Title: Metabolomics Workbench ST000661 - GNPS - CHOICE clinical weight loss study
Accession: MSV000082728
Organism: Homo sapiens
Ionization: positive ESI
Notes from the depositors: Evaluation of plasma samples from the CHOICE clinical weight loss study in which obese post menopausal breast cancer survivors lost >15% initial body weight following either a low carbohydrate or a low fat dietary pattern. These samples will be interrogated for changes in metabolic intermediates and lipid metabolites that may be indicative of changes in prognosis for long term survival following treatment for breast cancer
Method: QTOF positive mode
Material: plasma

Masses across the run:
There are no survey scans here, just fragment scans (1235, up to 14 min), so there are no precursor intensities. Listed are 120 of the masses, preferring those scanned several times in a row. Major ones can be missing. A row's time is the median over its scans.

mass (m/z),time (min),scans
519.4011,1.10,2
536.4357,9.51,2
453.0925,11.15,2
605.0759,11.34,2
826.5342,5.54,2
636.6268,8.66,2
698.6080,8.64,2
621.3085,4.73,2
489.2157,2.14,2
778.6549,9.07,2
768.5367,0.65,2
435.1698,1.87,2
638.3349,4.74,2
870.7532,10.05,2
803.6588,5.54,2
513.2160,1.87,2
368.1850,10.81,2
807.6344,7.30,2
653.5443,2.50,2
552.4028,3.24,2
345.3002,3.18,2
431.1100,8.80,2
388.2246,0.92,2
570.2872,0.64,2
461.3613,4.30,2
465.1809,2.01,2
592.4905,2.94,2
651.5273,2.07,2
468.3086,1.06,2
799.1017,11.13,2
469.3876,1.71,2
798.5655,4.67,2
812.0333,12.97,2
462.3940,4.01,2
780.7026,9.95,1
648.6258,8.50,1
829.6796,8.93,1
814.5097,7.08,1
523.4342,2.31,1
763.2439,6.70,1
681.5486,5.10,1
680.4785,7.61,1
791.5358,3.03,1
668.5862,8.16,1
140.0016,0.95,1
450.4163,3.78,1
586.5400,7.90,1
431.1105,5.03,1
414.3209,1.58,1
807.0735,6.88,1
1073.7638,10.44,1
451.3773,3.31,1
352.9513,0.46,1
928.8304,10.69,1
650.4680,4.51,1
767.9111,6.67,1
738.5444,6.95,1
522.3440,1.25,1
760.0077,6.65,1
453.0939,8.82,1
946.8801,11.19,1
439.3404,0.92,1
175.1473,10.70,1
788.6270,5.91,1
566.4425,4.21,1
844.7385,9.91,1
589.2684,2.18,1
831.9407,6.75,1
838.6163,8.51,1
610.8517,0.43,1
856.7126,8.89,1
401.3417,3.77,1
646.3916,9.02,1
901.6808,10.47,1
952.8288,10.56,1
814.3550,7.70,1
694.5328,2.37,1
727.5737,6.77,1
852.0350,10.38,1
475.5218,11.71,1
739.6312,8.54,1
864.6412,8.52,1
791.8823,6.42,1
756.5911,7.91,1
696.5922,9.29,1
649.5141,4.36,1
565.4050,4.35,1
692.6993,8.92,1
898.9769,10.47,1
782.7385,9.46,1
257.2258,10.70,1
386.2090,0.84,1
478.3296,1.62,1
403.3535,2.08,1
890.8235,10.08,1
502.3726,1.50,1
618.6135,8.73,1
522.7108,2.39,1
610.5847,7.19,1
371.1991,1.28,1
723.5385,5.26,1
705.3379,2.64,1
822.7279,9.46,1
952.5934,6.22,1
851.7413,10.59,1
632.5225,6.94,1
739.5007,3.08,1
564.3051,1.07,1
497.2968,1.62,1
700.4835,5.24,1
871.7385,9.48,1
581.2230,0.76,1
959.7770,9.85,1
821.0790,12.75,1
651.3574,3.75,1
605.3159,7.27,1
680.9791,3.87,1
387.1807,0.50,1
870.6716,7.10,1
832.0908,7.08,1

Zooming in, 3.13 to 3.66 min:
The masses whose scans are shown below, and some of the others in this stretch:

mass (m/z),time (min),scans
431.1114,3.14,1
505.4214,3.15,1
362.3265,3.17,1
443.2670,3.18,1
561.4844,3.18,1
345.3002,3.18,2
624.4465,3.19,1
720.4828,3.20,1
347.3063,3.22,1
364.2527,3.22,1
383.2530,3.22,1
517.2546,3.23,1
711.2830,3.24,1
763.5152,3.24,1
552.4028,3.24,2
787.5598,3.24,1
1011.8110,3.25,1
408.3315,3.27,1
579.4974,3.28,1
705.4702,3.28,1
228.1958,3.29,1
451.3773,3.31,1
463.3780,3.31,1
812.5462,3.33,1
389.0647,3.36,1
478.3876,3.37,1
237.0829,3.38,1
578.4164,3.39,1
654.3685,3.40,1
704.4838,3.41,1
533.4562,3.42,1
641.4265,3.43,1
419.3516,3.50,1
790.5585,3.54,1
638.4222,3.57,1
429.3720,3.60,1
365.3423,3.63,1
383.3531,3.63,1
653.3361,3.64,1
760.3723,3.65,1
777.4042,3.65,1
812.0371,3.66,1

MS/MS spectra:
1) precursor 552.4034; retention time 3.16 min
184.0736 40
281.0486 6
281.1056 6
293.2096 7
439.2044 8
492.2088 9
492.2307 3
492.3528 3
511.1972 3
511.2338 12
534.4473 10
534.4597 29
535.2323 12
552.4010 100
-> Best ion formula, uncertain: C28H59NO7P+.

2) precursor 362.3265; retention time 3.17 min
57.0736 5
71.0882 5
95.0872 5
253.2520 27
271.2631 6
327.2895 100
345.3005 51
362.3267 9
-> Likely the lipid MG 17:0 (C20H40O4, [M+NH4]+). (p = 0.83).
Peaks:
253.2520 = C17H33O+
271.2631 = C17H35O2+
327.2895 = C20H39O3+
345.3005 = C20H41O4+
362.3267 = C20H44NO4+ precursor

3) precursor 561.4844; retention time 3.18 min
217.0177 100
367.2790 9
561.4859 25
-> Best ion formula, uncertain: C36H65O4+. A better scan would help confirm this. Some main peaks are unassigned, so the spectrum may be mixed.

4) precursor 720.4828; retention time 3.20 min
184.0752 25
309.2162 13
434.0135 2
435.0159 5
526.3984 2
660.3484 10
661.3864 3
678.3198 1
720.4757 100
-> Best ion formula, uncertain: C37H71NO10P+. (p = 0.53).
Peaks:
184.0752 = C12H10NO+
720.4757 = C37H71NO10P+ precursor

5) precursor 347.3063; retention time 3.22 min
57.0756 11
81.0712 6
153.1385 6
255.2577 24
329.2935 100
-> Tentative formulas, best first: C22H39N2O+ 0.80. Top candidate: [M+H]+ of C22H38N2O. Assuming C22H39N2O+: assigned ions: 329.2935 C22H37N2+, 153.1385 C9H17N2+.

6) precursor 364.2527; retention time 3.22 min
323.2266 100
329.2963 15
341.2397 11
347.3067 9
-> Tentative formulas, best first: C18H38NO4S+ 0.16.

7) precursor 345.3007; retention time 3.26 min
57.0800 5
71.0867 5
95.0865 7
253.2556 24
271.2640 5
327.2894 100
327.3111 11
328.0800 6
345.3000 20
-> Elutes with scan 2, and together they fit one molecule, C20H40O4, as [M+NH4]+ there and [M+H]+ here. A weak lead: MG 17:0, C20H40O4, [M+H]+. A better scan would help confirm this. (p = 0.60).
Peaks:
95.0865 = C7H11+
271.2640 = C17H35O2+
327.2894 = C20H39O3+
345.3000 = C20H41O4+ precursor

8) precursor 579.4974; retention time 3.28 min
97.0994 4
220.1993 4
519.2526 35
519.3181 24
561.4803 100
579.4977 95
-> Best ion formula, uncertain: C36H67O5+.

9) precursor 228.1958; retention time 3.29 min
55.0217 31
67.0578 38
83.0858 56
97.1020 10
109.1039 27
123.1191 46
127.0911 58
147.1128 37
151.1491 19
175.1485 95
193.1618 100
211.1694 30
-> Losses from the precursor: NH3 to 211.1694. By mass alone: 151.1491 C11H19+, 97.1020 C7H13+, 83.0858 C6H11+.

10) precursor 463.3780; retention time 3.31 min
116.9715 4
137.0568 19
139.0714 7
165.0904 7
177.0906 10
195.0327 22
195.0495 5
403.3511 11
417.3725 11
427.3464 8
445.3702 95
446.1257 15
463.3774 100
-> Ion C29H51O4+, likely [M+H]+ of C29H50O4; structure open. A better scan would help confirm this. (p = 0.82).
Structure candidates for C29H50O4 [M+H]+, most likely first:
CC1=C(C)C(=O)C2(CCC(C)(O)CCCC(C)CCCC(C)CCCC(C)C)OC2(C)C1=O: 11%
Alpha-Tocospiro A, CC(=O)C1(O)C(C)=C(C)C(=O)C12CCC(C)(CCCC(C)CCCC(C)CCCC(C)C)O2: 10%
CC1=C(CCC(C)(O)CCCC(C)CCCC(C)CCCC(C)C)C(=O)C2(C)OC2(C)C1=O: 10%
CC(=O)C12OC(C)(CCCC(C)CCCC(C)CCCC(C)C)CCC1(O)C(=O)C(C)=C2C: 5%
CC1=C2CCC(C)(CCCC(C)CCCC(C)CCCC(C)C)OC23OC3(C)C(C)(O)C1=O: 3%
other: 61%
Peaks:
165.0904 = C10H13O2+
177.0906 = C11H13O2+
417.3725 = C28H49O2+
445.3702 = C29H49O3+
463.3774 = C29H51O4+ precursor

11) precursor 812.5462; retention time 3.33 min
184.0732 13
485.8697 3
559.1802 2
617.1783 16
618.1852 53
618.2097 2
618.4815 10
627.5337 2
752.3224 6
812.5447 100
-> Best ion formula, uncertain: C44H79NO10P+. A better scan would help confirm this.

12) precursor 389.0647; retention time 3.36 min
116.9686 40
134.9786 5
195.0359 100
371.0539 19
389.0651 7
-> The ion at 195.0359 would be the monomer if this is a proton-bound dimer. Losses from the precursor: H2O to 371.0539.

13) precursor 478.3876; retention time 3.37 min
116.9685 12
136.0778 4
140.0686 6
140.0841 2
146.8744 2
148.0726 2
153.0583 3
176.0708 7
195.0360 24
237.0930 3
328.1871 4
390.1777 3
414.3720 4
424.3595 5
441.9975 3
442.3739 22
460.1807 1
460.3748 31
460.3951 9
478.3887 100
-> The ion is C29H52NO4+. A better scan would help confirm this.

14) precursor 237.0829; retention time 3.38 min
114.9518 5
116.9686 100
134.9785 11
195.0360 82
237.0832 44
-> Reads as inorganic or metal-containing ion. (p = 0.93)

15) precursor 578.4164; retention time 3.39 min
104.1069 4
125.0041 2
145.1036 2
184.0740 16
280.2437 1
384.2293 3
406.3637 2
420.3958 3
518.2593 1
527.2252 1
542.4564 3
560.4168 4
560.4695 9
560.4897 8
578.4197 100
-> Level 3: LPC 22:1 | C30H60NO7P | [M+H]+. Double-bond position and branching are not determined.
Peaks:
104.1069 = C5H14NO+
184.0740 = C5H15NO4P+
578.4197 = C30H61NO7P+ precursor

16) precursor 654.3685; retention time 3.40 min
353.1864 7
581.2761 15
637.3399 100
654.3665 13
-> Losses from the precursor: NH3 to 637.3399.

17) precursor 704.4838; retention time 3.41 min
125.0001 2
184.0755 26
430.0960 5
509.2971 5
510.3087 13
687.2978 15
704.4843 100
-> Likely the lipid PS 31:0 (C37H72NO10P, [M+H-H2O]+).

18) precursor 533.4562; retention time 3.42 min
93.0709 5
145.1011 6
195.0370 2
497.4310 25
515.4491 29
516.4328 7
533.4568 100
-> Losses from the precursor: NH3 to 516.4328. By mass alone: 145.1011 C11H13+, 93.0709 C7H9+.

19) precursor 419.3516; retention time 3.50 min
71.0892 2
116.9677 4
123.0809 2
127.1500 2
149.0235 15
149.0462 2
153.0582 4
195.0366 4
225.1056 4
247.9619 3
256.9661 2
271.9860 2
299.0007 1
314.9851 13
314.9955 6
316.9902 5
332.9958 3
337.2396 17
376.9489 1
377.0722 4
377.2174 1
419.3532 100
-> By mass alone: 123.0809 C8H11O+.

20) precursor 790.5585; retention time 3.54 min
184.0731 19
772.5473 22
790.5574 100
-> Ion C42H81NO10P+, likely [M+H]+ of C42H80NO10P; structure open. (p = 0.70).
Peaks:
184.0731 = C5H15NO4P+
772.5473 = C42H79NO9P+
790.5574 = C42H81NO10P+ precursor

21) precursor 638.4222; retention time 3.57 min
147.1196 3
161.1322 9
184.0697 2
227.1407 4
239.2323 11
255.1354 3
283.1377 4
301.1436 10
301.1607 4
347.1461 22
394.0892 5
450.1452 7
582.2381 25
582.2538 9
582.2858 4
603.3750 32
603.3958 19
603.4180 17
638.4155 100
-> Best ion formula, uncertain: C35H60NO9+. A better scan would help confirm this.

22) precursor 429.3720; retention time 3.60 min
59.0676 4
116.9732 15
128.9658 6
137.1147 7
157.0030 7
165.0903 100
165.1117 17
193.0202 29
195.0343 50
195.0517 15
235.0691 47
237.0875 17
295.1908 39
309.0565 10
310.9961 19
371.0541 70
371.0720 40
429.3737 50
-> The ion is C29H49O2+. A better scan would help confirm this. Some main peaks are unassigned, so the spectrum may be mixed.

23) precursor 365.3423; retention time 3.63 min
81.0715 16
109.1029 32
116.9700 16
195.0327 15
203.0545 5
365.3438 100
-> Best ion formula, uncertain: C24H45O2+. Another ion of the same compound would help confirm this.

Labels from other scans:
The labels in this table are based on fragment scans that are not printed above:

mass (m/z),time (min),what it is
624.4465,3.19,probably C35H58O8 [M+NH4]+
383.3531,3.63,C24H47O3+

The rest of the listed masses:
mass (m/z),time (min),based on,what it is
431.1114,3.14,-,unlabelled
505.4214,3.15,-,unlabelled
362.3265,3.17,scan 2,"likely MG 17:0, C20H40O4 [M+NH4]+"
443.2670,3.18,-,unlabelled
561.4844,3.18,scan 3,tentatively C36H65O4+ (the spectrum may be mixed)
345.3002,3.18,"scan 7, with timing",probably [M+H]+ of the molecule that gives 362.3265 (likely MG 17:0)
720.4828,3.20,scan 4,tentatively C37H71NO10P+
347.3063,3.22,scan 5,unlabelled
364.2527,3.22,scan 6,unlabelled
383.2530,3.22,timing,probably [M+K]+ of the molecule that gives 362.3265 (likely MG 17:0)
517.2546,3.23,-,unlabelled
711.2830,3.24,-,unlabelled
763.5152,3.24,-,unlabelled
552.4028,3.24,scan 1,tentatively C28H59NO7P+
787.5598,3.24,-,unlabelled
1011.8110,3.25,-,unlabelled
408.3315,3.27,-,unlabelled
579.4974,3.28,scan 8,tentatively C36H67O5+
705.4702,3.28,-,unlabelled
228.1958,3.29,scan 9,unlabelled
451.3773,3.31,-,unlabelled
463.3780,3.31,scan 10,probably C29H50O4 [M+H]+
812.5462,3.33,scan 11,tentatively C44H79NO10P+
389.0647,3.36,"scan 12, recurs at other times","unlabelled (perhaps background, or a peak's tail)"
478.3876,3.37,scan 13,probably C29H52NO4+
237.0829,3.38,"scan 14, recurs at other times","probably an inorganic or metal-containing ion (perhaps background, or a peak's tail)"
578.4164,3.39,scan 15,"LPC 22:1, C30H60NO7P [M+H]+"
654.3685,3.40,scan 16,unlabelled
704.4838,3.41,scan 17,"likely PS 31:0, C37H72NO10P [M+H-H2O]+"
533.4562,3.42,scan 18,unlabelled
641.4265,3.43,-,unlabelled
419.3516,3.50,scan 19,unlabelled
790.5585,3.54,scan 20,probably C42H80NO10P [M+H]+
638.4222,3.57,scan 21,tentatively C35H60NO9+
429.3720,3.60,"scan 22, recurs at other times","probably C29H49O2+ (the spectrum may be mixed) (perhaps background, or a peak's tail)"
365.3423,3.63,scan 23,tentatively C24H45O2+
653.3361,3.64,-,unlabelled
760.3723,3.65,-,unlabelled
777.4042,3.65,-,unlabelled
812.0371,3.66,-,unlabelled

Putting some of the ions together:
- At 3.17 min, 3 masses probably come from one molecule, likely MG 17:0 (C20H40O4): 362.3265 [M+NH4]+, 345.3002 [M+H]+ and 383.2530 [M+K]+.